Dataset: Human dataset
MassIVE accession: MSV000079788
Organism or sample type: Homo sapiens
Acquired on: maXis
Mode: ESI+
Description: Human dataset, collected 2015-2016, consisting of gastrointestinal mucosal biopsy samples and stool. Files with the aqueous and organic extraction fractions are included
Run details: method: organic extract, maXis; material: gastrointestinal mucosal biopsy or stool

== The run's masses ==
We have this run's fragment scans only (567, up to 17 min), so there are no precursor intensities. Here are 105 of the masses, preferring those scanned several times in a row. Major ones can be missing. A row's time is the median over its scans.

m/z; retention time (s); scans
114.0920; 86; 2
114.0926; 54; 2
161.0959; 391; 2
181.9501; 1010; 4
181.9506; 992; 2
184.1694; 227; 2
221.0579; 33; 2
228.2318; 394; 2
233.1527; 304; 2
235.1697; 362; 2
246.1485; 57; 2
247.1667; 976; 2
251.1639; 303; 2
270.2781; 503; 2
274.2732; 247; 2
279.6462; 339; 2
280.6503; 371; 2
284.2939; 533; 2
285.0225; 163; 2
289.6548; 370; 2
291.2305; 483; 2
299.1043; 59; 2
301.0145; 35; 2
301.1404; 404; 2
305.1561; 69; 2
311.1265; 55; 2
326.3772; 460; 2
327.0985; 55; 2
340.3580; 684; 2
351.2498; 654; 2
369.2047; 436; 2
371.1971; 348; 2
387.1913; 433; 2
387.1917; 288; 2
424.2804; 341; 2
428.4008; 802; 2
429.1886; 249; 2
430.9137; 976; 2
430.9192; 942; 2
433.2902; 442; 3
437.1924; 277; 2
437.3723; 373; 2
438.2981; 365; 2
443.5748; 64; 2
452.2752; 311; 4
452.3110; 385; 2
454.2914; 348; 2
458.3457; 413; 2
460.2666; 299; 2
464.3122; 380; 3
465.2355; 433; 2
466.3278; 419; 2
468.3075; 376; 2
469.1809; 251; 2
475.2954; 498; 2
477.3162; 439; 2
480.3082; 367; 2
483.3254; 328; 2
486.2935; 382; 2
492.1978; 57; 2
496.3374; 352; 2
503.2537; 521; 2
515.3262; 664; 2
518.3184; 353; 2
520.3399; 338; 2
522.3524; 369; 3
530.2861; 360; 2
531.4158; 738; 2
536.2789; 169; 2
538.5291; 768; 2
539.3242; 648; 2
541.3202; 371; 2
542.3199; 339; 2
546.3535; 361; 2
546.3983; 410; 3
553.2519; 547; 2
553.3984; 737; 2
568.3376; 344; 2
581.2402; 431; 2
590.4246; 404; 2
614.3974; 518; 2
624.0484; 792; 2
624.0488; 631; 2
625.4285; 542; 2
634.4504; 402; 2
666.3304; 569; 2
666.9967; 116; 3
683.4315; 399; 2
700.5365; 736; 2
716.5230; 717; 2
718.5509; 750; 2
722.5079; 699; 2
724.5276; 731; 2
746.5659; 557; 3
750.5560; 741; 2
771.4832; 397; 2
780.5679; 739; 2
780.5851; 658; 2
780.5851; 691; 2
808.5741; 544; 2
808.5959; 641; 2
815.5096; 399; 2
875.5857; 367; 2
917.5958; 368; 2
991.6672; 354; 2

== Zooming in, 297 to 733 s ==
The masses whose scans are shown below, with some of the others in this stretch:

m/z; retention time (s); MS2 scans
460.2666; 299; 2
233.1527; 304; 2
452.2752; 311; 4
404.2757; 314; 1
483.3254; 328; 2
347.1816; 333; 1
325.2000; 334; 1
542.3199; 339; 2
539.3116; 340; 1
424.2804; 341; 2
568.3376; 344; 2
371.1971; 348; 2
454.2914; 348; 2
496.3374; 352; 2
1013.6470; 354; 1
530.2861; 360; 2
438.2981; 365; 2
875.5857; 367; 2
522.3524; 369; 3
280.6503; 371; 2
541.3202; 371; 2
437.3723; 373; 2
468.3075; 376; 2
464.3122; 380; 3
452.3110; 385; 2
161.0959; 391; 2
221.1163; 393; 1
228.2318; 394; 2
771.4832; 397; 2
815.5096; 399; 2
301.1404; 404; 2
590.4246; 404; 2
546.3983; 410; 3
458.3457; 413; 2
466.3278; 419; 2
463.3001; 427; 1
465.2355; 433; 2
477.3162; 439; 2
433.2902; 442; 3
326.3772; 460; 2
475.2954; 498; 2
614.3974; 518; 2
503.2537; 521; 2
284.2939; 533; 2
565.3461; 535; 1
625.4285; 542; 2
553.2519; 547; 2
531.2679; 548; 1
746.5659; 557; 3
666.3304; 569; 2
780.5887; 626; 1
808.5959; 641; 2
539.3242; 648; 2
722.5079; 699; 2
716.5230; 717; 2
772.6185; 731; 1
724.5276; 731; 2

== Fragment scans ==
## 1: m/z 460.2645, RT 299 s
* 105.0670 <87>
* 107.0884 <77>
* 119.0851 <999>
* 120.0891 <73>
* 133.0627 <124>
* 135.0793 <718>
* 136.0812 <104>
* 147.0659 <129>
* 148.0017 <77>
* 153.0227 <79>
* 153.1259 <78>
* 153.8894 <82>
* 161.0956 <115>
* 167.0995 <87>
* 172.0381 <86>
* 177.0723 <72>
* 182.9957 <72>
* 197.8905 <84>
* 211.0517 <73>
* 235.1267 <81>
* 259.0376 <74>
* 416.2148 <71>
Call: Tentative composition C26H38NO6+. This scan alone may not settle the call. Confidence 0.88.
Assigned peaks:
  119.0851 C9H11+
  135.0793 C9H11O+
  147.0659 C6H11O4+
  153.1259 C10H17O+
  161.0956 C11H13O+
  172.0381 C10H6NO2+

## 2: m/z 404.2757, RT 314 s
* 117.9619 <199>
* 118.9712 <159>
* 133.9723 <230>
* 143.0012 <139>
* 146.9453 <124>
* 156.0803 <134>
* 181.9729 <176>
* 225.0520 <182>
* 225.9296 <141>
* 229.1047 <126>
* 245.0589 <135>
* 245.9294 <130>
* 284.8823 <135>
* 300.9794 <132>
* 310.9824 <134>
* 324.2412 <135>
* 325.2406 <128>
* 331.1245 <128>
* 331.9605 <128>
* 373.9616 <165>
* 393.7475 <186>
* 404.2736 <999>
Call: The ion is C22H39NNaO4+. This ion alone may not settle the call. Some main peaks are unassigned, so the spectrum may be mixed.

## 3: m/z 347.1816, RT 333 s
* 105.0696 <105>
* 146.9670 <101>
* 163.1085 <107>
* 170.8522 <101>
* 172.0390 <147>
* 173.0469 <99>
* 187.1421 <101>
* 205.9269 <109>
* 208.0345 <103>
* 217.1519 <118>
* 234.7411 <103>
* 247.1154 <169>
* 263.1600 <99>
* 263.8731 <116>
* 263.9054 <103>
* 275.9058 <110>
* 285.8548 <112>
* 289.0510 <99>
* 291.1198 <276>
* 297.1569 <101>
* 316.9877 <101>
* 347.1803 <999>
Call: Tentative composition C18H28NaO5+. This ion alone may not settle the call. Some main peaks are unassigned, so the spectrum may be mixed.

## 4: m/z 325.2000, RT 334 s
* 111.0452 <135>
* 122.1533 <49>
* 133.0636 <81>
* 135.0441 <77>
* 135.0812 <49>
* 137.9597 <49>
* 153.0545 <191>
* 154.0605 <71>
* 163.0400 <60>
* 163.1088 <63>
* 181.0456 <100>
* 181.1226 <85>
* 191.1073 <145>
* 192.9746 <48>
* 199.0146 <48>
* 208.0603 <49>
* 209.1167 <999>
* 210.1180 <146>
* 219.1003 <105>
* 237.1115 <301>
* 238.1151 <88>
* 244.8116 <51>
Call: Ion C18H29O5+, likely [M+H]+ of C18H28O5; structure open. This scan alone may not settle the call. Confidence 0.78.
Assigned peaks:
  111.0452 C6H7O2+
  133.0636 C9H9O+ (C9H20O4 lost)
  135.0441 C8H7O2+ (C10H22O3 lost)
  135.0812 C9H11O+ (C9H18O4 lost)
  153.0545 C8H9O3+ (C10H20O2 lost)
  163.0400 C9H7O3+
  181.1226 C11H17O2+ (C7H12O3 lost)
  191.1073 C12H15O2+ (C6H14O3 lost)
  209.1167 C12H17O3+ (C6H12O2 lost)
  237.1115 C13H17O4+ (C5H12O lost)

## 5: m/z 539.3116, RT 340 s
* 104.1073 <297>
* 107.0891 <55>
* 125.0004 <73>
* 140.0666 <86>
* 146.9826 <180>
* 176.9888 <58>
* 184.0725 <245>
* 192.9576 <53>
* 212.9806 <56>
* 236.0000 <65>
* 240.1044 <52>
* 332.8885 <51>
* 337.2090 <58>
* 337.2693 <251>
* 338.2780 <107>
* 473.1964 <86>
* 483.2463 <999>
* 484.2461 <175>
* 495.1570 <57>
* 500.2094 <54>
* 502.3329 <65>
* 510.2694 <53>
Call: Tentative composition C24H48N2O9P+. This ion alone may not settle the call. Confidence 0.58.
Assigned peaks:
  104.1073 C5H14NO+
  125.0004 C2H6O4P+
  184.0725 C5H15NO4P+
  212.9806 C4H6O8P+
  337.2693 C16H37N2O5+
  483.2463 C20H40N2O9P+ (C4H8 lost)

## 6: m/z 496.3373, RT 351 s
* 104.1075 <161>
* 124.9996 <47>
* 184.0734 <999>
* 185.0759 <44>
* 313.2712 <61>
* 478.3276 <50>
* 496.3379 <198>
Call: Level 3: LPC 16:0 | C24H50NO7P | [M+H]+.
Assigned peaks:
  104.1075 C5H14NO+
  124.9996 C2H6O4P+
  184.0734 C5H15NO4P+
  313.2712 C19H37O3+ (C5H14NO4P lost)
  478.3276 C24H49NO6P+ (H2O lost)
  496.3379 C24H51NO7P+ precursor

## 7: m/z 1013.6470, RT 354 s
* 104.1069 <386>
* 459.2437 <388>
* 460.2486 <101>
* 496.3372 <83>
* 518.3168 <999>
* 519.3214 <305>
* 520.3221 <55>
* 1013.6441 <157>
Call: Elutes with scan 6, and together they fit one molecule, C24H50NO7P, as [M+H]+ there and [2M+Na]+ here. That would make the ion C48H100N2NaO14P2+.

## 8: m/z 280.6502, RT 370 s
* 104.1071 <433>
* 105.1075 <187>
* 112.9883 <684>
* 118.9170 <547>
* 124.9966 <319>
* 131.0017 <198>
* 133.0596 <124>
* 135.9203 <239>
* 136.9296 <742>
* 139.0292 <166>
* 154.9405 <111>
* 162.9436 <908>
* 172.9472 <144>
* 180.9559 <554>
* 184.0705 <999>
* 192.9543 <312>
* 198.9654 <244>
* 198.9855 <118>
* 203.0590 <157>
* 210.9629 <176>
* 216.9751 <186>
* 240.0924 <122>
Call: Reads as inorganic or metal-containing ion. Confidence 0.80.

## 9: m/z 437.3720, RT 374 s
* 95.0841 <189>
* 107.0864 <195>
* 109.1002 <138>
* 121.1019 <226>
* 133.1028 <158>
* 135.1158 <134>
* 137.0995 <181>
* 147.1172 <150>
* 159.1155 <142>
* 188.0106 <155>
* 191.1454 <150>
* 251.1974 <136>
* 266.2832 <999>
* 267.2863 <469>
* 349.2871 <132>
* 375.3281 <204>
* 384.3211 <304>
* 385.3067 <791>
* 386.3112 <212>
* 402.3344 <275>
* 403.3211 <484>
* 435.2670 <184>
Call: Losses from the precursor: H2O + NH3 to 402.3344. Formula candidates: C26H49N2O3+ 0.67. The first would be C26H48N2O3 as [M+H]+. If C26H49N2O3+: assigned ions: 402.3344 C26H44NO2+, 375.3281 C25H43O2+, 349.2871 C21H37N2O2+, 266.2832 C18H36N+, 159.1155 C12H15+, 147.1172 C11H15+, 135.1158 C10H15+, 121.1019 C9H13+, 109.1002 C8H13+, 107.0864 C8H11+. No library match.

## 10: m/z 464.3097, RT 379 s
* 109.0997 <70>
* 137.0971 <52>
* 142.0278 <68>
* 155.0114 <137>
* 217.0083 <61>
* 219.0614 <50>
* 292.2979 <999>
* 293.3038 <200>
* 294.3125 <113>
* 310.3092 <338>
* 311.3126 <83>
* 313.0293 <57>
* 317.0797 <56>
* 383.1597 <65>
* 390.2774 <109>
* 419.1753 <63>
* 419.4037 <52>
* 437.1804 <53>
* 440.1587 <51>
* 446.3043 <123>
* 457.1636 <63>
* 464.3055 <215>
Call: Tentatively the lipid LPE O-18:2 (C23H46NO6P, [M+H]+). Confidence 0.61.
Assigned peaks:
  137.0971 C9H13O+
  292.2979 C20H38N+ (C3H9O6P lost)
  310.3092 C20H40NO+ (C3H7O5P lost)
  390.2774 C20H41NO4P+ (C3H6O2 lost)
  446.3043 C23H45NO5P+ (H2O lost)

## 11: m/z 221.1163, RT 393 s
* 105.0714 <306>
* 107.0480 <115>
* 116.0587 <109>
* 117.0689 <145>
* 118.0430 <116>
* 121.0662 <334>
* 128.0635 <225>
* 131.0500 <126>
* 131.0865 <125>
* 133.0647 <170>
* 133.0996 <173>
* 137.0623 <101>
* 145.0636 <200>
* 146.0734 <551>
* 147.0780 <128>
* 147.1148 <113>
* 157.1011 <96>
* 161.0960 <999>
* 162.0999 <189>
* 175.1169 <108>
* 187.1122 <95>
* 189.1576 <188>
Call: The ion is C13H17O3+. This scan alone may not settle the call. Confidence 0.98.
Assigned peaks:
  107.0480 C7H7O+ (C6H10O2 lost)
  117.0689 C9H9+ (C4H8O3 lost)
  131.0500 C9H7O+ (C4H10O2 lost)
  131.0865 C10H11+ (C3H6O3 lost)
  133.0647 C9H9O+ (C4H8O2 lost)
  145.0636 C10H9O+ (C3H8O2 lost)
  157.1011 C12H13+ (CH2O2 + H2O lost)
  161.0960 C11H13O+ (C2H4O2 lost)

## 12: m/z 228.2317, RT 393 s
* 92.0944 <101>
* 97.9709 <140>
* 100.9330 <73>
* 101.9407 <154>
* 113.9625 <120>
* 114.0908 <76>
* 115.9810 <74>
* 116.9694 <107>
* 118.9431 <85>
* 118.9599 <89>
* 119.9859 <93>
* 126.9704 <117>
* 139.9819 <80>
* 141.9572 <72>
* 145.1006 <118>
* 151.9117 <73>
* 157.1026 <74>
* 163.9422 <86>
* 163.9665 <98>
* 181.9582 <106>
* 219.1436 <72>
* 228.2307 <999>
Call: Tentative composition C14H30NO+. This spectrum alone may not be enough to confirm it.

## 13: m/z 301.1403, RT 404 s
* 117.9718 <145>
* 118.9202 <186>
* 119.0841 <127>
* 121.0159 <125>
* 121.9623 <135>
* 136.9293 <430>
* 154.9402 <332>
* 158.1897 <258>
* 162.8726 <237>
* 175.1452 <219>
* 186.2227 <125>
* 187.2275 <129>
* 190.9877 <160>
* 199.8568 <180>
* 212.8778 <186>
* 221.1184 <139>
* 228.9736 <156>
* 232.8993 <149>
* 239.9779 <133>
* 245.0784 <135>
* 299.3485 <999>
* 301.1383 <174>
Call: Losses from the precursor: C4H8 to 245.0784. No formula scored well. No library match.

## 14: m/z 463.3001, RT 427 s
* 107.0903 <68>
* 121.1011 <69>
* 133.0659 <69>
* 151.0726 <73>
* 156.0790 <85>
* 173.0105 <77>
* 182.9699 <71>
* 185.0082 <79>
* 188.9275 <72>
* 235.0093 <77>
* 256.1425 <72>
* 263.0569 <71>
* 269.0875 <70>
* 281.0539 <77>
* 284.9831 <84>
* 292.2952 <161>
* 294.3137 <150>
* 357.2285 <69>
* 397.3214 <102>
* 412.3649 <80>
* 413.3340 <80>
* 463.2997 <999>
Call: Tentative composition C25H44NaO6+. This ion alone may not settle the call.

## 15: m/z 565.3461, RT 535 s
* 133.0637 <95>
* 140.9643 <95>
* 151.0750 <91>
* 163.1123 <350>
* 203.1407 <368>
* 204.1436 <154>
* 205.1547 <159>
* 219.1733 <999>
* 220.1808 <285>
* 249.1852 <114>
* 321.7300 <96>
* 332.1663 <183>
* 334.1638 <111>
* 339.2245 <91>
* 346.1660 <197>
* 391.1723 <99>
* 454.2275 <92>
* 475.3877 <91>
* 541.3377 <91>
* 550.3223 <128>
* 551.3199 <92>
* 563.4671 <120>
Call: No formula scored well. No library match.

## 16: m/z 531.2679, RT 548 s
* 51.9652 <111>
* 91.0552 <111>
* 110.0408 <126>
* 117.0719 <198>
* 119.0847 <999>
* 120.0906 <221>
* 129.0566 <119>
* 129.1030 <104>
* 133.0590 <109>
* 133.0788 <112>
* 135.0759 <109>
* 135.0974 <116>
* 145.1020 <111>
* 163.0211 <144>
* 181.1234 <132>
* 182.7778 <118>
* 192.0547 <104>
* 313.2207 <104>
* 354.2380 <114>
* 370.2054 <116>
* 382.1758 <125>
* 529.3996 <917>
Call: Fragments with one fitting formula: 145.1020 C11H13+, 129.1030 C6H13N2O+, 91.0552 C7H7+. No formula scored well. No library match.

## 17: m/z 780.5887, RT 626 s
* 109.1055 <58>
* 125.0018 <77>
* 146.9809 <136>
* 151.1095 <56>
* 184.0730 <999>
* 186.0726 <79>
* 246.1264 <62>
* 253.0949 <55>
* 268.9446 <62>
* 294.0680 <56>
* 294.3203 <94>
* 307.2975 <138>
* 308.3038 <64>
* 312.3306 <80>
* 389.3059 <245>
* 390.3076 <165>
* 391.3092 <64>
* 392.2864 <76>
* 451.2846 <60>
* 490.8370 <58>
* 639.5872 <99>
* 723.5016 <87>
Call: Tentative composition C45H83NO7P+. Confidence 0.84. Likely class: Glycerophospholipids.
Assigned peaks:
  184.0730 C5H15NO4P+
  307.2975 C21H39O+
  389.3059 C25H41O3+

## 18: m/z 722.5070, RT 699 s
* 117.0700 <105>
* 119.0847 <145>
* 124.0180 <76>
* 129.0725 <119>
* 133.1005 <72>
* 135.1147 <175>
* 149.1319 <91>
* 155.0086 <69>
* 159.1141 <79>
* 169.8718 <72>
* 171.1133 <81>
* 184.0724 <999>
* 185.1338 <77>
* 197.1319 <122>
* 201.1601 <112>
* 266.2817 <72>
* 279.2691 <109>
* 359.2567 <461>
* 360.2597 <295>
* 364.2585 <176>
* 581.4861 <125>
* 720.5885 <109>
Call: The ion is C41H73NO7P+. Confidence 0.91. Likely class: Glycerophospholipids.
Assigned peaks:
  117.0700 C9H9+
  119.0847 C9H11+
  133.1005 C10H13+
  149.1319 C11H17+
  184.0724 C5H15NO4P+
  185.1338 C14H17+
  197.1319 C15H17+
  279.2691 C19H35O+
  359.2567 C23H35O3+
  364.2585 C18H39NO4P+

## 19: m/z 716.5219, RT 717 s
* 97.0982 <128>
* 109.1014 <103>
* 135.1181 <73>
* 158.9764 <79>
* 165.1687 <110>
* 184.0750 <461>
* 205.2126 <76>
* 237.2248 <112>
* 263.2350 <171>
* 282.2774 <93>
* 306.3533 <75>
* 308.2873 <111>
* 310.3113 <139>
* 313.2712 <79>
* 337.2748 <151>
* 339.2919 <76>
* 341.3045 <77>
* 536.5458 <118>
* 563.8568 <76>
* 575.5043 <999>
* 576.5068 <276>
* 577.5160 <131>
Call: The ion is C39H75NO8P+. Confidence 0.99. Likely class: Glycerophospholipids.
Assigned peaks:
  109.1014 C8H13+
  135.1181 C10H15+
  184.0750 C12H10NO+
  263.2350 C18H31O+
  282.2774 C18H36NO+
  310.3113 C20H40NO+
  313.2712 C19H37O3+
  337.2748 C21H37O3+
  341.3045 C21H41O3+
  575.5043 C37H67O4+ (C2H8NO4P lost)
  577.5160 C37H69O4+ (C2H6NO4P lost)

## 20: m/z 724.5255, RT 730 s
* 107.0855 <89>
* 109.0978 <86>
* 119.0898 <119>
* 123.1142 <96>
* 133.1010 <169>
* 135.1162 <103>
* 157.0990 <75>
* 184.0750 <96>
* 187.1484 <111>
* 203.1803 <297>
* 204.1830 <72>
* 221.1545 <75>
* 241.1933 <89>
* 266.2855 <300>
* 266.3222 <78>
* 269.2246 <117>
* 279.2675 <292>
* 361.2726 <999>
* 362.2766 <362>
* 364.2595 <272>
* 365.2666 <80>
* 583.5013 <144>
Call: The ion is C41H75NO7P+. Confidence 1.00. Likely class: Glycerophospholipids.
Assigned peaks:
  107.0855 C8H11+
  133.1010 C10H13+
  135.1162 C10H15+
  184.0750 C12H10NO+
  187.1484 C14H19+
  203.1803 C15H23+
  221.1545 C14H21O2+
  241.1933 C18H25+
  266.2855 C18H36N+
  269.2246 C20H29+
  279.2675 C19H35O+
  361.2726 C23H37O3+
  364.2595 C18H39NO4P+
  365.2666 C22H37O4+

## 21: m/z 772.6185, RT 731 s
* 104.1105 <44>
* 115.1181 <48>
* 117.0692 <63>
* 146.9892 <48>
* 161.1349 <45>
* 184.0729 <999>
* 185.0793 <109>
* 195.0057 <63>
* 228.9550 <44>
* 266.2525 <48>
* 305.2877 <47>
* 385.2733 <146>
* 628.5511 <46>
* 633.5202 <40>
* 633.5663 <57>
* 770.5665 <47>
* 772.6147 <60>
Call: Lipid: PC O-36:2 (C44H86NO7P, [M+H]+). Only the total of carbons and double bonds is known.
Assigned peaks:
  117.0692 C9H9+
  184.0729 C5H15NO4P+
  185.0793 C9H13O4+
  195.0057 C5H8O6P+
  633.5202 C36H74O6P+ (C8H13NO lost)
  772.6147 C44H87NO7P+ precursor

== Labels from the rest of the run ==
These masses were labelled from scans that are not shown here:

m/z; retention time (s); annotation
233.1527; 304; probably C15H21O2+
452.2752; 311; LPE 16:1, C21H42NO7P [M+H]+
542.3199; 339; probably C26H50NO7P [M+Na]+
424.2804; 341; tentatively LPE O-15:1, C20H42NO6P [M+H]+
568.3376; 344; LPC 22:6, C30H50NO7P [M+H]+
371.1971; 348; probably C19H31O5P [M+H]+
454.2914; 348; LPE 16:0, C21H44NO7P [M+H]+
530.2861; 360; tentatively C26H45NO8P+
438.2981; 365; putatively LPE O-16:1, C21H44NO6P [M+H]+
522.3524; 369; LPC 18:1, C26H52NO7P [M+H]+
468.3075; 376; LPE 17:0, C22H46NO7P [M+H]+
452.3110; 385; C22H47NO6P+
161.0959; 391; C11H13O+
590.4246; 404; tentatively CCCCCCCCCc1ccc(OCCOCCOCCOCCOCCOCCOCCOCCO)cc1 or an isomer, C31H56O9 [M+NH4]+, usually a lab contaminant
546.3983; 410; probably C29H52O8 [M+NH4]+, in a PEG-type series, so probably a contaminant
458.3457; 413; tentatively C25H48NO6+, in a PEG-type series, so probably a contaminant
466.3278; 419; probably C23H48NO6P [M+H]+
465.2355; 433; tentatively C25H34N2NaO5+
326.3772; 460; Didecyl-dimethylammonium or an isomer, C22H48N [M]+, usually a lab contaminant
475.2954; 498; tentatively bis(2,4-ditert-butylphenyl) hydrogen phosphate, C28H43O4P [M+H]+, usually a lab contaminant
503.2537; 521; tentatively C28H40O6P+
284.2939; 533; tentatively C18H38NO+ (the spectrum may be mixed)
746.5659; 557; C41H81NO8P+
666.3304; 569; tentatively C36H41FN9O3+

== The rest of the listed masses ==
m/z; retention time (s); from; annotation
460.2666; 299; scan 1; tentatively C26H38NO6+
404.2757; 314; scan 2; probably C22H39NNaO4+ (the spectrum may be mixed)
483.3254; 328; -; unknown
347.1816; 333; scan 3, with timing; probably [M+Na]+ of the molecule that gives 325.2000 (C18H28O5)
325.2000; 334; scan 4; probably C18H28O5 [M+H]+
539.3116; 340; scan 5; tentatively C24H48N2O9P+
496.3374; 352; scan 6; LPC 16:0, C24H50NO7P [M+H]+
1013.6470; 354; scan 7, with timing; probably [2M+Na]+ of the molecule that gives 496.3374 (LPC 16:0)
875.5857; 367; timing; probably [2M+H]+ of the molecule that gives 438.2981 (putatively LPE O-16:1)
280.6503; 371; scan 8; probably an inorganic or metal-containing ion
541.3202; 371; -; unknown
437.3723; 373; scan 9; unknown
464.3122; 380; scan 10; tentatively LPE O-18:2, C23H46NO6P [M+H]+
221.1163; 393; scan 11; probably C13H17O3+
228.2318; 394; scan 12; tentatively C14H30NO+
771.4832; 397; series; likely a PEG-type polymer or detergent, in a series with steps of C2H4O
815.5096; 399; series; likely a PEG-type polymer or detergent, in a series with steps of C2H4O
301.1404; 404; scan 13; unknown
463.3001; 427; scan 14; tentatively C25H44NaO6+
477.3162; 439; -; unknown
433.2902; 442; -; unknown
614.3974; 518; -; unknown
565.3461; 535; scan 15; unknown
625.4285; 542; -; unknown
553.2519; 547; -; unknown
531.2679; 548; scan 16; unknown
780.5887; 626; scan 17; tentatively C45H83NO7P+
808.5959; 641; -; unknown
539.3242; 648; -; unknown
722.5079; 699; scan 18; C41H73NO7P+
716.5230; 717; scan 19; C39H75NO8P+
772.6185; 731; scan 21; PC O-36:2, C44H86NO7P [M+H]+
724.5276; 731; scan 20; C41H75NO7P+

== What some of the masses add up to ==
- At 334 s, 2 masses probably come from one molecule, C18H28O5: 325.2000 [M+H]+ and 347.1816 [M+Na]+.
- At 352 s, 2 masses probably come from one molecule, LPC 16:0 (C24H50NO7P): 496.3374 [M+H]+ and 1013.6470 [2M+Na]+.
- At 365 s, 2 masses probably come from one molecule, putatively LPE O-16:1 (C21H44NO6P): 438.2981 [M+H]+ and 875.5857 [2M+H]+.